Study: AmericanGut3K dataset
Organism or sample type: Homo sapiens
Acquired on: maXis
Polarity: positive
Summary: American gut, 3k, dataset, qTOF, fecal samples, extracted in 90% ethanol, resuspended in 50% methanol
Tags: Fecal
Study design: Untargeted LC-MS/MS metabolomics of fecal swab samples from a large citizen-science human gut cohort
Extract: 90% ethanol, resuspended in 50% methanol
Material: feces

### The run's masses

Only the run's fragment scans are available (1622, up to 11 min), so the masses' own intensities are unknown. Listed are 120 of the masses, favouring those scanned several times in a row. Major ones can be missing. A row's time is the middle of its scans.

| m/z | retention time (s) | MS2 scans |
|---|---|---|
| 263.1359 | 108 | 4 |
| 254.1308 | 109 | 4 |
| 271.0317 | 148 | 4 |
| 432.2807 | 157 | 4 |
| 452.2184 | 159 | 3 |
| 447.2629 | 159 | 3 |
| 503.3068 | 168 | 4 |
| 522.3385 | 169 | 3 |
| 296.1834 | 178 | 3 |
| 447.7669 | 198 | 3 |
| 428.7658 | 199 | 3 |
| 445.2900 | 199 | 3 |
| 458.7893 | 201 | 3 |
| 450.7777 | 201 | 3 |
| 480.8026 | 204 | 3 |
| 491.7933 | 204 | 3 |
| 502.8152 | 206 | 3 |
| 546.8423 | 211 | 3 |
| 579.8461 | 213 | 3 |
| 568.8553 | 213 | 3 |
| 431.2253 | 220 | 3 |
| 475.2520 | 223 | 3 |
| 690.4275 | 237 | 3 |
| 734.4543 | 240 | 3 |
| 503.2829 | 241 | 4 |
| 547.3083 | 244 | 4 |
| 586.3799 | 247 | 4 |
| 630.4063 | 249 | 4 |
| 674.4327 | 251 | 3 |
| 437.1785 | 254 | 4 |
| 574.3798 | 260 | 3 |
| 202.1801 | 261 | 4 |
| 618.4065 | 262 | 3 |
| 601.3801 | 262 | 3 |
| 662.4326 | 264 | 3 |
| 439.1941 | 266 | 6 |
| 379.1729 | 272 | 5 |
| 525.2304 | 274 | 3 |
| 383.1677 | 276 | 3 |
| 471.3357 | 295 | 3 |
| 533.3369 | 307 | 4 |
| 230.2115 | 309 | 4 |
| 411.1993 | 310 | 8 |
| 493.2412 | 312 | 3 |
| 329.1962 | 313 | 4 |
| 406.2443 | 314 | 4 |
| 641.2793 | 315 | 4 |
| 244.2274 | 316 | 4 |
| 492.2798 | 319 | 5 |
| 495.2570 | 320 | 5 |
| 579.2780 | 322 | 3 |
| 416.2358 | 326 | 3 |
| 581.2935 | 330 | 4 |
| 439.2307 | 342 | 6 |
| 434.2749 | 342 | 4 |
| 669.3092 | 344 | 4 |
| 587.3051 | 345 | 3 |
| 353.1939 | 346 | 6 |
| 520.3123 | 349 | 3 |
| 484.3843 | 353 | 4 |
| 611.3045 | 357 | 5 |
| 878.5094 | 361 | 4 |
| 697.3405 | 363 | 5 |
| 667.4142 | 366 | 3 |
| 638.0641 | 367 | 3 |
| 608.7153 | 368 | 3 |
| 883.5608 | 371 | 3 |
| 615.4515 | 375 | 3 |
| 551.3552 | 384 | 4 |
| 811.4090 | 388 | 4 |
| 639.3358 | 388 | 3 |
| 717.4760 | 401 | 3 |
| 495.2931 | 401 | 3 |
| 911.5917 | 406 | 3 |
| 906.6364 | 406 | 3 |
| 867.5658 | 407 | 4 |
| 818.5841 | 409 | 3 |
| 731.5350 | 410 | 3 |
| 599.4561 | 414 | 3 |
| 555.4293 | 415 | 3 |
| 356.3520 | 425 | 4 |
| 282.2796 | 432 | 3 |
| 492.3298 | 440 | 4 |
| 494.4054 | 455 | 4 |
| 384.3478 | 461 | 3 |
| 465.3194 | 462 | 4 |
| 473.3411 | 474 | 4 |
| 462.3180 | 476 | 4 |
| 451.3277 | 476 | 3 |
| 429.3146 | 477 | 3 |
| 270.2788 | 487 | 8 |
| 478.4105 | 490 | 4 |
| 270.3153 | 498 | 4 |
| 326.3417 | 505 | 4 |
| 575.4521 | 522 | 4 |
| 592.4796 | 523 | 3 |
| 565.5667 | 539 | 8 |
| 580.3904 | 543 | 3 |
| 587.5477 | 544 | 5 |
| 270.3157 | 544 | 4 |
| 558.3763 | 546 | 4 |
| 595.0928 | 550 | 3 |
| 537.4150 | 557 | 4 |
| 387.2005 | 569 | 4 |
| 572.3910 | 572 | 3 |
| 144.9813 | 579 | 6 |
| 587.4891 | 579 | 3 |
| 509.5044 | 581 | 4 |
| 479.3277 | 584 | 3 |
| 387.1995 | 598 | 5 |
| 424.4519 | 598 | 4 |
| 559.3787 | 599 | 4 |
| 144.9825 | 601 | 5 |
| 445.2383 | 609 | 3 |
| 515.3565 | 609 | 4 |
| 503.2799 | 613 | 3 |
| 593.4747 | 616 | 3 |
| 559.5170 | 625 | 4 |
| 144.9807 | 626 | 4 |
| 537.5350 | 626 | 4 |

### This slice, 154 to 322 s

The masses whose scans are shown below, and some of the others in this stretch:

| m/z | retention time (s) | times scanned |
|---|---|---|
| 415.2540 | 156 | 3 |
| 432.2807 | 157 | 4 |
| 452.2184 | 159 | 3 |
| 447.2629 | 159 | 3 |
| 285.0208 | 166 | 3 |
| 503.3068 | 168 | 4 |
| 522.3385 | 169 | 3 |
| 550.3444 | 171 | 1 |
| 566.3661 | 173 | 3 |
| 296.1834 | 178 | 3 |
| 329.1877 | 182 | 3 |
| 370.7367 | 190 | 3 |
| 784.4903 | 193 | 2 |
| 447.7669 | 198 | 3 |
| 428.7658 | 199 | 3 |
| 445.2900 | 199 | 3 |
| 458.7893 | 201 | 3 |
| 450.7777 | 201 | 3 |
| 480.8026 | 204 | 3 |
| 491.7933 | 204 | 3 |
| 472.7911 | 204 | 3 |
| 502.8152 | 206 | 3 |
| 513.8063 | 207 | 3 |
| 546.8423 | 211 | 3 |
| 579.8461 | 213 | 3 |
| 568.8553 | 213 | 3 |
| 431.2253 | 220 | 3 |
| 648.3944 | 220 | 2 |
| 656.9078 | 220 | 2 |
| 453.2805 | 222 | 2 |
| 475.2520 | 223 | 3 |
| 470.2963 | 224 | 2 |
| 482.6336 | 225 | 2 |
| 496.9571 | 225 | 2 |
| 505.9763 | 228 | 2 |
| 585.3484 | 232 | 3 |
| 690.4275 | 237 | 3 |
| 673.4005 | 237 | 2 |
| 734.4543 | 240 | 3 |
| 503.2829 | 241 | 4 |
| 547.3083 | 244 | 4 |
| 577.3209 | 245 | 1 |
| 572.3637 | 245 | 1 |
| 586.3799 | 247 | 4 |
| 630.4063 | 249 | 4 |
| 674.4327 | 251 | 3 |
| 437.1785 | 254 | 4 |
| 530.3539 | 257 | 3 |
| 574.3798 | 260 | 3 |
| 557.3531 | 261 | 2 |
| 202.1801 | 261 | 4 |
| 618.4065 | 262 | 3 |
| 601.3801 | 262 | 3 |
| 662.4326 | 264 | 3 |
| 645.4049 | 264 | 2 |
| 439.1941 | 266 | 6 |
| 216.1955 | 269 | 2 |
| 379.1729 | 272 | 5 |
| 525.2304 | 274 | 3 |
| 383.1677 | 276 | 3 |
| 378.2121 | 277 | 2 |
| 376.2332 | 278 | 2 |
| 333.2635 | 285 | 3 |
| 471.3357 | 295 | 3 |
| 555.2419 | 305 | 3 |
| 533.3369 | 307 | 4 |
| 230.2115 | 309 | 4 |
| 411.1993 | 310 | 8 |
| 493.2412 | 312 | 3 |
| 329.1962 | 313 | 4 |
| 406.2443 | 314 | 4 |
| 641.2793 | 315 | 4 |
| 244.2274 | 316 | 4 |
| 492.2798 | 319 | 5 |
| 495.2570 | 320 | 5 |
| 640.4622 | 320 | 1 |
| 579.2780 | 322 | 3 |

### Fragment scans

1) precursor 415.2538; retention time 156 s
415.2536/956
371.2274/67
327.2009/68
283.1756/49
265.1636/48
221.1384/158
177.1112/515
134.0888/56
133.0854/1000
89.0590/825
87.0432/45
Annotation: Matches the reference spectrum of Nonaethylene glycol. Formula C18H38O10, ion [M+H]+, structure OCCOCCOCCOCCOCCOCCOCCOCCOCCO.
Fragment ions:
87.0432 = C4H7O2+
89.0590 = C4H9O2+ (*CCOCCO)
221.1384 = C10H21O5+ (*CCOCCOCCOCCOCCO)
265.1636 = C12H25O6+ (*CCOCCOCCOCCOCCOCCO)
283.1756 = C12H27O7+ (*OCCOCCOCCOCCOCCOCCO)
327.2009 = C14H31O8+ (*OCCOCCOCCOCCOCCOCCOCCO)
371.2274 = C16H35O9+
415.2536 = precursor

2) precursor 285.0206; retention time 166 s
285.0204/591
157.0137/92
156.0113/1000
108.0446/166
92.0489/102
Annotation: Sulfachloropyridazine, Nc1ccc(S(=O)(=O)Nc2ccc(Cl)nn2)cc1; C10H9ClN4O2S, [M+H]+. No standard was run.
Structure candidates for C10H9ClN4O2S [M+H]+, most likely first:
Sulfachloropyridazine, Nc1ccc(S(=O)(=O)Nc2ccc(Cl)nn2)cc1, p=0.91
Sulfaclozine, Nc1ccc(S(=O)(=O)Nc2cncc(Cl)n2)cc1, p=0.04
not listed, p=0.05
Fragment ions:
92.0489 = C6H6N+ (*c1ccc(N)cc1)
108.0446 = C6H6NO+
156.0113 = C6H6NO2S+ (*S(=O)(=O)c1ccc(N)cc1)
285.0204 = precursor

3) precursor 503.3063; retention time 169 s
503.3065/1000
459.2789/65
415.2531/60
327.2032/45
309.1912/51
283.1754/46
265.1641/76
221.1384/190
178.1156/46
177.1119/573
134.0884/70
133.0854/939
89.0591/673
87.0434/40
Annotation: Level 2: undecaethylene glycol | C22H46O12 | [M+H]+ | OCCOCCOCCOCCOCCOCCOCCOCCOCCOCCOCCO.
Fragment ions:
87.0434 = C4H7O2+
89.0591 = C4H9O2+ (*CCOCCO)
221.1384 = C10H21O5+ (*CCOCCOCCOCCOCCO)
265.1641 = C12H25O6+ (*CCOCCOCCOCCOCCOCCO)
283.1754 = C12H27O7+ (*OCCOCCOCCOCCOCCOCCO)
503.3065 = precursor

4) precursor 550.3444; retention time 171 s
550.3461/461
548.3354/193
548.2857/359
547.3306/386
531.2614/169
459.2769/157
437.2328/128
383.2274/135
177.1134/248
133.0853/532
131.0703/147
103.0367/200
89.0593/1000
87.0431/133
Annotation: Composition C23H52NO13+; not identified further.
Fragment ions:
87.0431 = C4H7O2+
89.0593 = C4H9O2+
131.0703 = C6H11O3+
459.2769 = C20H43O11+
550.3461 = precursor

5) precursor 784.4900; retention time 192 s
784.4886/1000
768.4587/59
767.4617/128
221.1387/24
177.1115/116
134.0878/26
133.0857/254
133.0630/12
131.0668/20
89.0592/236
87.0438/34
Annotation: Composition C34H74NO18+; not identified further.
Fragment ions:
87.0438 = C4H7O2+
89.0592 = C4H9O2+
221.1387 = C10H21O5+
767.4617 = C34H71O18+
768.4587 = C33H70NO18+
784.4886 = precursor

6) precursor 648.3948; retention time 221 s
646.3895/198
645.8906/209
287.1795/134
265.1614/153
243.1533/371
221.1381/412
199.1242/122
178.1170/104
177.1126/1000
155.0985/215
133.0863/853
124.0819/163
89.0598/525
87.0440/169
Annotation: Best ion formula, uncertain: C32H58NO12+. A better scan would help confirm this.
Fragment ions:
87.0440 = C4H7O2+
89.0598 = C4H9O2+
221.1381 = C10H21O5+
287.1795 = C22H23+

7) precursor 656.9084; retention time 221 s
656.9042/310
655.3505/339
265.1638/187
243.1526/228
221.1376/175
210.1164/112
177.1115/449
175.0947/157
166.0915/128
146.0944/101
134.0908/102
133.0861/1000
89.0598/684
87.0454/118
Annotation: Fragments with one fitting formula: 89.0598 C4H9O2+.

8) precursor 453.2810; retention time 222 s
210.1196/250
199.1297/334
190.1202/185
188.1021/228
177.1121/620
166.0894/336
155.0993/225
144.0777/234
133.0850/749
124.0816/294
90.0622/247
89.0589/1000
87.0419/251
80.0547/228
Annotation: Fragments with one fitting formula: 89.0589 C4H9O2+.

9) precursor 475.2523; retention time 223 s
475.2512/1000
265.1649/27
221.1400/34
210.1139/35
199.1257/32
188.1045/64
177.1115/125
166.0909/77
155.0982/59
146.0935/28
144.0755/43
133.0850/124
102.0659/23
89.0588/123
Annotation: Likely formula C21H40O10 ([M+Na]+, ion C21H40NaO10+). Another ion of the same compound would help confirm this.
Fragment ions:
89.0588 = C4H9O2+
265.1649 = C12H25O6+
475.2512 = precursor

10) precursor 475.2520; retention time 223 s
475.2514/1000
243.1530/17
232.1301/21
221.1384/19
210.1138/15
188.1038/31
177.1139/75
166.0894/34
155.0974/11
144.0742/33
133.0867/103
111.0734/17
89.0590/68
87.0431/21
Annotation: Best ion formula, uncertain: C21H40NaO10+. Another ion of the same compound would help confirm this.

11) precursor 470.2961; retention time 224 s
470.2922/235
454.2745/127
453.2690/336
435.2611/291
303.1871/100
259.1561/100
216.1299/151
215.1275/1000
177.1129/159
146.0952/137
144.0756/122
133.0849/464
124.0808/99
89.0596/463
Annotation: Elutes with scan 9, and together they fit one molecule, C21H40O10, as [M+Na]+ there and [M+NH4]+ here. So this ion is probably C21H44NO10+.
Structure candidates for C21H40O10 [M+NH4]+, most likely first:
O=C(O)CCCCCCCC(=O)OCCOCCOCCOCCOCCOCCO (in silico), p=0.17
not listed, p=0.83
Fragment ions:
89.0596 = C4H9O2+
215.1275 = C11H19O4+
453.2690 = C21H41O10+
470.2922 = precursor

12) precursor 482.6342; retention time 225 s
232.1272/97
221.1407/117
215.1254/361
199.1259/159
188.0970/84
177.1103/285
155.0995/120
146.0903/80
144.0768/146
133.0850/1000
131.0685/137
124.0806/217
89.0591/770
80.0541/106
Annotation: Fragments with one fitting formula: 89.0591 C4H9O2+.

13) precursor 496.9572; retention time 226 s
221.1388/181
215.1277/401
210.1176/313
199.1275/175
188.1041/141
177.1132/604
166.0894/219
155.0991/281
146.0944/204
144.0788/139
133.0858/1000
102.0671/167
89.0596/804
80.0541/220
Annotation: Fragments with one fitting formula: 89.0596 C4H9O2+.

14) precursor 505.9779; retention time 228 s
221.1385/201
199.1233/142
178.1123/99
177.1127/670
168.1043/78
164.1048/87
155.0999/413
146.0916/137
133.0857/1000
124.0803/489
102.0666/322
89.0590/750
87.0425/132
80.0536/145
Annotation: Fragments with one fitting formula: 146.0916 C5H12N3O2+, 89.0590 C4H9O2+.

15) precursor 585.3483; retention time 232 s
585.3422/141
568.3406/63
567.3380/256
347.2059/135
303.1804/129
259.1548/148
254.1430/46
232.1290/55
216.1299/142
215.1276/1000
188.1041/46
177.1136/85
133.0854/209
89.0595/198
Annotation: Likely formula C27H52O13 ([M+H]+, ion C27H53O13+).
Structure candidates for C27H52O13 [M+H]+, most likely first:
O=C(O)CCCCCCCC(=O)OCCOCCOCCOCCOCCOCCOCCOCCOCCO (in silico), p=0.17
O=C(CCCCCCCC(=O)OCCOCCOCCOCCOCCO)OCCOCCOCCOCCO (in silico), p=0.04
not listed, p=0.79
Fragment ions:
89.0595 = C4H9O2+
215.1276 = C11H19O4+
259.1548 = C13H23O5+
303.1804 = C15H27O6+
347.2059 = C17H31O7+
567.3380 = C27H51O12+
585.3422 = precursor

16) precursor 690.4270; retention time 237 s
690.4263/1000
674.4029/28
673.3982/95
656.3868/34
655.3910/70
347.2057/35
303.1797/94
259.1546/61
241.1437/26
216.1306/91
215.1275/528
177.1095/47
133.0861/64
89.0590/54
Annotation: Likely formula C31H60O15 ([M+NH4]+, ion C31H64NO15+).
Structure candidates for C31H60O15 [M+NH4]+, most likely first:
O=C(O)CCCCCCCC(=O)OCCOCCOCCOCCOCCOCCOCCOCCOCCOCCOCCO (in silico), p=0.19
not listed, p=0.81
Fragment ions:
89.0590 = C4H9O2+
215.1275 = C11H19O4+
241.1437 = C13H21O4+
259.1546 = C13H23O5+
303.1797 = C15H27O6+
347.2057 = C17H31O7+
655.3910 = C31H59O14+
656.3868 = C30H58NO14+
673.3982 = C31H61O15+
690.4263 = precursor

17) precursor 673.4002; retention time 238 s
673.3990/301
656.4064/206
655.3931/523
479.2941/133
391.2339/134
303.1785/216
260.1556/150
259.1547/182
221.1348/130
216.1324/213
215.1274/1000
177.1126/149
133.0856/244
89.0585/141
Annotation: Comes out with scan 16, and the two masses fit one molecule, C31H60O15, as [M+NH4]+ there and [M+H]+ here. The ion is then C31H61O15+.
Structure candidates for C31H60O15 [M+H]+, most likely first:
O=C(O)CCCCCCCC(=O)OCCOCCOCCOCCOCCOCCOCCOCCOCCOCCOCCO (in silico), p=0.22
not listed, p=0.78
Fragment ions:
89.0585 = C4H9O2+
215.1274 = C11H19O4+
259.1547 = C13H23O5+
260.1556 = C20H20+•
303.1785 = C15H27O6+
391.2339 = C19H35O8+
673.3990 = precursor

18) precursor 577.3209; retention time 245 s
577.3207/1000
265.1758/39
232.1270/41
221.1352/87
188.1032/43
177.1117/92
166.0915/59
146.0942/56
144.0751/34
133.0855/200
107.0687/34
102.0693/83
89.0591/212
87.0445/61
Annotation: Likely formula C26H50O12 ([M+Na]+, ion C26H50NaO12+). Another ion of the same compound would help confirm this.
Fragment ions:
87.0445 = C4H7O2+
89.0591 = C4H9O2+
265.1758 = C14H26NaO3+
577.3207 = precursor

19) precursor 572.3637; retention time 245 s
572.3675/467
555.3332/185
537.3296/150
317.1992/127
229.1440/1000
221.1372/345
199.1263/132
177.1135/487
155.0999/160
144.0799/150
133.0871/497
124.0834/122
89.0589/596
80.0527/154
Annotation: Appears at about the same time as scan 18, and the two masses fit one molecule, C26H50O12, as [M+Na]+ there and [M+NH4]+ here. The ion is then C26H54NO12+.
Fragment ions:
89.0589 = C4H9O2+
221.1372 = C10H21O5+
229.1440 = C12H21O4+
555.3332 = C26H51O12+
572.3675 = precursor

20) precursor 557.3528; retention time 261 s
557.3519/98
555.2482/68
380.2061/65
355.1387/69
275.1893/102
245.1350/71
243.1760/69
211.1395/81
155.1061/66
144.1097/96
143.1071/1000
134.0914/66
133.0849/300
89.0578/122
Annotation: Composition C26H53O12+; not identified further.
Fragment ions:
143.1071 = C8H15O2+
155.1061 = C9H15O2+
557.3519 = precursor

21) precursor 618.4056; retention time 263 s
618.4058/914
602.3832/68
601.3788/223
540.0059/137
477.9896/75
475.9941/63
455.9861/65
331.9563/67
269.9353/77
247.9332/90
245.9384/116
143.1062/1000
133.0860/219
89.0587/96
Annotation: Likely formula C28H56O13 ([M+NH4]+, ion C28H60NO13+).
Structure candidates for C28H56O13 [M+NH4]+, most likely first:
CCCCCC(=O)OCCOCCOCCOCCOCCOCCOCCOCCOCCOCCOCCO, p=0.50
CCC(C)(C)C(=O)OCCOCCOCCOCCOCCOCCOCCOCCOCCOCCOCCO, p=0.10
not listed, p=0.40
Fragment ions:
89.0587 = C4H9O2+
143.1062 = C8H15O2+
601.3788 = C28H57O13+
618.4058 = precursor

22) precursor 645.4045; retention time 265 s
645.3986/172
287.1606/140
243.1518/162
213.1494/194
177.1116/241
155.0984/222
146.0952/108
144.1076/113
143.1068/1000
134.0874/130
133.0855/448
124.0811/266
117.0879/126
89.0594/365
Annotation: Composition C30H61O14+; not identified further.
Fragment ions:
89.0594 = C4H9O2+
143.1068 = C8H15O2+
213.1494 = C12H21O3+
645.3986 = precursor

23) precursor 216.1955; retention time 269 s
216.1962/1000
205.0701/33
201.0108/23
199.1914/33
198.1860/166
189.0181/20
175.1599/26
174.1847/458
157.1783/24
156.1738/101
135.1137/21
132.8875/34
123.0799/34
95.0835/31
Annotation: Likely formula C12H25NO2 ([M+H]+, ion C12H26NO2+).
Structure candidates for C12H25NO2 [M+H]+, most likely first:
CCCCCCCCN(CCO)C(C)=O (in silico), p=0.20
not listed, p=0.80
Fragment ions:
156.1738 = C10H22N+
174.1847 = C10H24NO+
198.1860 = C12H24NO+
216.1962 = precursor

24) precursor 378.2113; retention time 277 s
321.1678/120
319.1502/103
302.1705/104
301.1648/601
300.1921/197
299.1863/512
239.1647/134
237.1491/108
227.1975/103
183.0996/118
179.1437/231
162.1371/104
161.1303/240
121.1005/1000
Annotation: Likely formula C17H28O8 ([M+NH4]+, ion C17H32NO8+).
Structure candidates for C17H28O8 [M+NH4]+, most likely first:
[5-acetyloxy-3,3-bis(2-acetyloxyethyl)pentyl] acetate, CC(=O)OCCC(CCOC(C)=O)(CCOC(C)=O)CCOC(C)=O, p=0.14
4,6,8-triacetyloxynonan-2-yl acetate, CC(=O)OC(C)CC(CC(CC(C)OC(C)=O)OC(C)=O)OC(C)=O, p=0.11
[(2R,3R,4R,5S)-3,4,5-triacetyloxynonan-2-yl] acetate, CCCCC(OC(C)=O)C(OC(C)=O)C(OC(C)=O)C(C)OC(C)=O, p=0.06
CC(=O)OCC(CCCCCC(COC(C)=O)OC(C)=O)OC(C)=O (in silico), p=0.03
not listed, p=0.66
Fragment ions:
121.1005 = C9H13+
179.1437 = C12H19O+
237.1491 = C14H21O3+
239.1647 = C14H23O3+
299.1863 = C16H27O5+
301.1648 = C15H25O6+

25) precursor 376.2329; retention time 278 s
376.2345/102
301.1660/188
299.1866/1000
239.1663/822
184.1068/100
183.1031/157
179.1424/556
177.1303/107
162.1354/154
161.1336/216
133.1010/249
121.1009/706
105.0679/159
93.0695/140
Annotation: Composition C18H34NO7+; not identified further.
Fragment ions:
93.0695 = C7H9+
121.1009 = C9H13+
179.1424 = C12H19O+
183.1031 = C13H13N+•
239.1663 = C17H21N+•
299.1866 = C16H27O5+
376.2345 = precursor

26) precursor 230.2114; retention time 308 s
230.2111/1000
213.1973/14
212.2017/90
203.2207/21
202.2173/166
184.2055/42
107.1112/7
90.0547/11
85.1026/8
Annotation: Composition C13H28NO2+; not identified further.
Fragment ions:
90.0547 = C3H8NO2+
184.2055 = C12H26N+
202.2173 = C12H28NO+
212.2017 = C13H26NO+
230.2111 = precursor

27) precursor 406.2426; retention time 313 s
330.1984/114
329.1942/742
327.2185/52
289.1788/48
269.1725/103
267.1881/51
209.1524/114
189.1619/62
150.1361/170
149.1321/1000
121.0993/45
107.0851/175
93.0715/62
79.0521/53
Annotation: Likely formula C19H32O8 ([M+NH4]+, ion C19H36NO8+).
Fragment ions:
107.0851 = C8H11+
149.1321 = C11H17+
209.1524 = C13H21O2+
269.1725 = C15H25O4+
289.1788 = C18H25O3+
329.1942 = C17H29O6+

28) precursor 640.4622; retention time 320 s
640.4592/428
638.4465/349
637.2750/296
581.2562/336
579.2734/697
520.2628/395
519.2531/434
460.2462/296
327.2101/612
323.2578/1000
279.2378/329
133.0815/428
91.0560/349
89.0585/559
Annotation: Best ion formula, uncertain: C32H66NO11+. The call may need more than this one scan.

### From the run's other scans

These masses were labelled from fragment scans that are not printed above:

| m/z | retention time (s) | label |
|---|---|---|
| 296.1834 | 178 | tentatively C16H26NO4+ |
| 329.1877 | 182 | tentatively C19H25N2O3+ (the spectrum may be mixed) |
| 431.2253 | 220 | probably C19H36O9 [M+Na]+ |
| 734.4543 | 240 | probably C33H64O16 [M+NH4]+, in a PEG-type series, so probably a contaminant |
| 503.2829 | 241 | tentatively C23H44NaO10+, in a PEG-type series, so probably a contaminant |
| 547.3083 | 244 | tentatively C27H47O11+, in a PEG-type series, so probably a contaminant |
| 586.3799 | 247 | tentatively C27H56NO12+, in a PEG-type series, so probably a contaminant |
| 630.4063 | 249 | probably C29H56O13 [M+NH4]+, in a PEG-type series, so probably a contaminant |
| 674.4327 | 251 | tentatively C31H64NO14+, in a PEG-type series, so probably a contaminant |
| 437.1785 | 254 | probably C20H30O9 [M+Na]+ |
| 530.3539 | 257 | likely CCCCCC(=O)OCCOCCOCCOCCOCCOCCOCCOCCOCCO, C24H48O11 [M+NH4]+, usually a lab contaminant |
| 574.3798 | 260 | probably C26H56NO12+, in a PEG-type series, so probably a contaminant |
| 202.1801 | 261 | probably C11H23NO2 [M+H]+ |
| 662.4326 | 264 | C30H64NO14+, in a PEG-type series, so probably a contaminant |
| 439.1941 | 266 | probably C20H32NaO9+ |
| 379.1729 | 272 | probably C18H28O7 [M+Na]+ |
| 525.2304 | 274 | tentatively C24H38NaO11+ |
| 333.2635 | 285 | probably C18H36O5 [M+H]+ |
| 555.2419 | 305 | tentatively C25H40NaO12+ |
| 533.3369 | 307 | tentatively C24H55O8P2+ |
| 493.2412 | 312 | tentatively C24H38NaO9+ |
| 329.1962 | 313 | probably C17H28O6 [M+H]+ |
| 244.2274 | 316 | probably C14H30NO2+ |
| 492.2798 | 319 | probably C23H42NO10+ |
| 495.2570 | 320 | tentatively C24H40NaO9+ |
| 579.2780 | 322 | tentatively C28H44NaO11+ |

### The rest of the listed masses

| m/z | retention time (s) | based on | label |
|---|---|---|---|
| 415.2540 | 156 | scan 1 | putatively Nonaethylene glycol, C18H38O10 [M+H]+, usually a lab contaminant |
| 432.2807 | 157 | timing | probably [M+NH4]+ of the molecule that gives 415.2540 (putatively Nonaethylene glycol), usually a lab contaminant |
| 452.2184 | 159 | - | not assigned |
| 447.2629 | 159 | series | likely an ethoxylated polymer, in a series with steps of C2H4O |
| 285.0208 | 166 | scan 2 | Sulfachloropyridazine, C10H9ClN4O2S [M+H]+, often an added standard |
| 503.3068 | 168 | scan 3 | putatively undecaethylene glycol, C22H46O12 [M+H]+, usually a lab contaminant |
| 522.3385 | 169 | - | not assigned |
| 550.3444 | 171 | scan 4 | C23H52NO13+ |
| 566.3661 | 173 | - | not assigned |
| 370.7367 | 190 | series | likely an ethoxylated polymer, in a series with steps of C2H4O |
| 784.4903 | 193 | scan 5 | C34H74NO18+ |
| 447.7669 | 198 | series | likely an ethoxylated polymer, in a series with steps of C2H4O |
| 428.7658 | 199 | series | likely an ethoxylated polymer, in a series with steps of C2H4O |
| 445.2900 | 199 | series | likely an ethoxylated polymer, in a series with steps of C2H4O |
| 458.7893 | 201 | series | likely an ethoxylated polymer, in a series with steps of C2H4O |
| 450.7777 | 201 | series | likely an ethoxylated polymer, in a series with steps of C2H4O |
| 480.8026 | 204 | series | likely an ethoxylated polymer, in a series with steps of C2H4O |
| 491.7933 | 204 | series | likely an ethoxylated polymer, in a series with steps of C2H4O |
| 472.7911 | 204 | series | likely an ethoxylated polymer, in a series with steps of C2H4O |
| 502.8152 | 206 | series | likely an ethoxylated polymer, in a series with steps of C2H4O |
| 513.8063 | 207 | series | likely an ethoxylated polymer, in a series with steps of C2H4O |
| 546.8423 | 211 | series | likely an ethoxylated polymer, in a series with steps of C2H4O |
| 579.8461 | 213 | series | likely an ethoxylated polymer, in a series with steps of C2H4O |
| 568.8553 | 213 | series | likely an ethoxylated polymer, in a series with steps of C2H4O |
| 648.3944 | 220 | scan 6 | tentatively C32H58NO12+, in a PEG-type series, so probably a contaminant |
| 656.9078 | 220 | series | likely an ethoxylated polymer, in a series with steps of C2H4O |
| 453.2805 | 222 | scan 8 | not assigned |
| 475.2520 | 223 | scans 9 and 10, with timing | probably [M+Na]+ of the molecule that gives 470.2963 (C21H40O10) |
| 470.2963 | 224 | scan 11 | probably C21H40O10 [M+NH4]+ |
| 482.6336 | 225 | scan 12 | not assigned |
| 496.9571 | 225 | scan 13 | not assigned |
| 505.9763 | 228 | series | likely an ethoxylated polymer, in a series with steps of C2H4O |
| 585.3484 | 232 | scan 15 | probably C27H52O13 [M+H]+, in a PEG-type series, so probably a contaminant |
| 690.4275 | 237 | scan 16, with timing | probably [M+NH4]+ of the molecule that gives 673.4005 (C31H60O15), in a PEG-type series, so probably a contaminant |
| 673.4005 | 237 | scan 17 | probably C31H60O15 [M+H]+, in a PEG-type series, so probably a contaminant |
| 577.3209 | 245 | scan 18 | probably C26H50O12 [M+Na]+ |
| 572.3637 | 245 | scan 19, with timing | probably [M+NH4]+ of the molecule that gives 577.3209 (C26H50O12) |
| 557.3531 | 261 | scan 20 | C26H53O12+, in a PEG-type series, so probably a contaminant |
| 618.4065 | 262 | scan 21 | probably C28H56O13 [M+NH4]+, in a PEG-type series, so probably a contaminant |
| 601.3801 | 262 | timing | probably [M+H]+ of the molecule that gives 618.4065 (C28H56O13), in a PEG-type series, so probably a contaminant |
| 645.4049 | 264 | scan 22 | C30H61O14+, in a PEG-type series, so probably a contaminant |
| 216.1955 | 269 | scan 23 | probably C12H25NO2 [M+H]+ |
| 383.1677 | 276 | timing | probably [M+Na]+ of the molecule that gives 378.2121 (C17H28O8) |
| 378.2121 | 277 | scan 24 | probably C17H28O8 [M+NH4]+ |
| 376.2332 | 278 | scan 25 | C18H34NO7+ |
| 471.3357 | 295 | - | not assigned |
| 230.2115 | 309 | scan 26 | C13H28NO2+ |
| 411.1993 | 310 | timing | probably [M+Na]+ of the molecule that gives 406.2443 (C19H32O8) |
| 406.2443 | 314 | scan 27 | probably C19H32O8 [M+NH4]+ |
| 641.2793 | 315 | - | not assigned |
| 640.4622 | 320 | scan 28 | tentatively C32H66NO11+ |

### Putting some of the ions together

- At 156 s, 2 masses probably come from one molecule, putatively Nonaethylene glycol (C18H38O10), usually a lab contaminant: 415.2540 [M+H]+ and 432.2807 [M+NH4]+.
- At 224 s, 2 masses probably come from one molecule, C21H40O10: 470.2963 [M+NH4]+ and 475.2520 [M+Na]+.
- At 237 s, 2 masses probably come from one molecule, C31H60O15, in a PEG-type series, so probably a contaminant: 673.4005 [M+H]+ and 690.4275 [M+NH4]+.
- At 245 s, 2 masses probably come from one molecule, C26H50O12: 577.3209 [M+Na]+ and 572.3637 [M+NH4]+.
- At 262 s, 2 masses probably come from one molecule, C28H56O13, in a PEG-type series, so probably a contaminant: 618.4065 [M+NH4]+ and 601.3801 [M+H]+.
- At 277 s, 2 masses probably come from one molecule, C17H28O8: 378.2121 [M+NH4]+ and 383.1677 [M+Na]+.
- At 314 s, 2 masses probably come from one molecule, C19H32O8: 406.2443 [M+NH4]+ and 411.1993 [M+Na]+.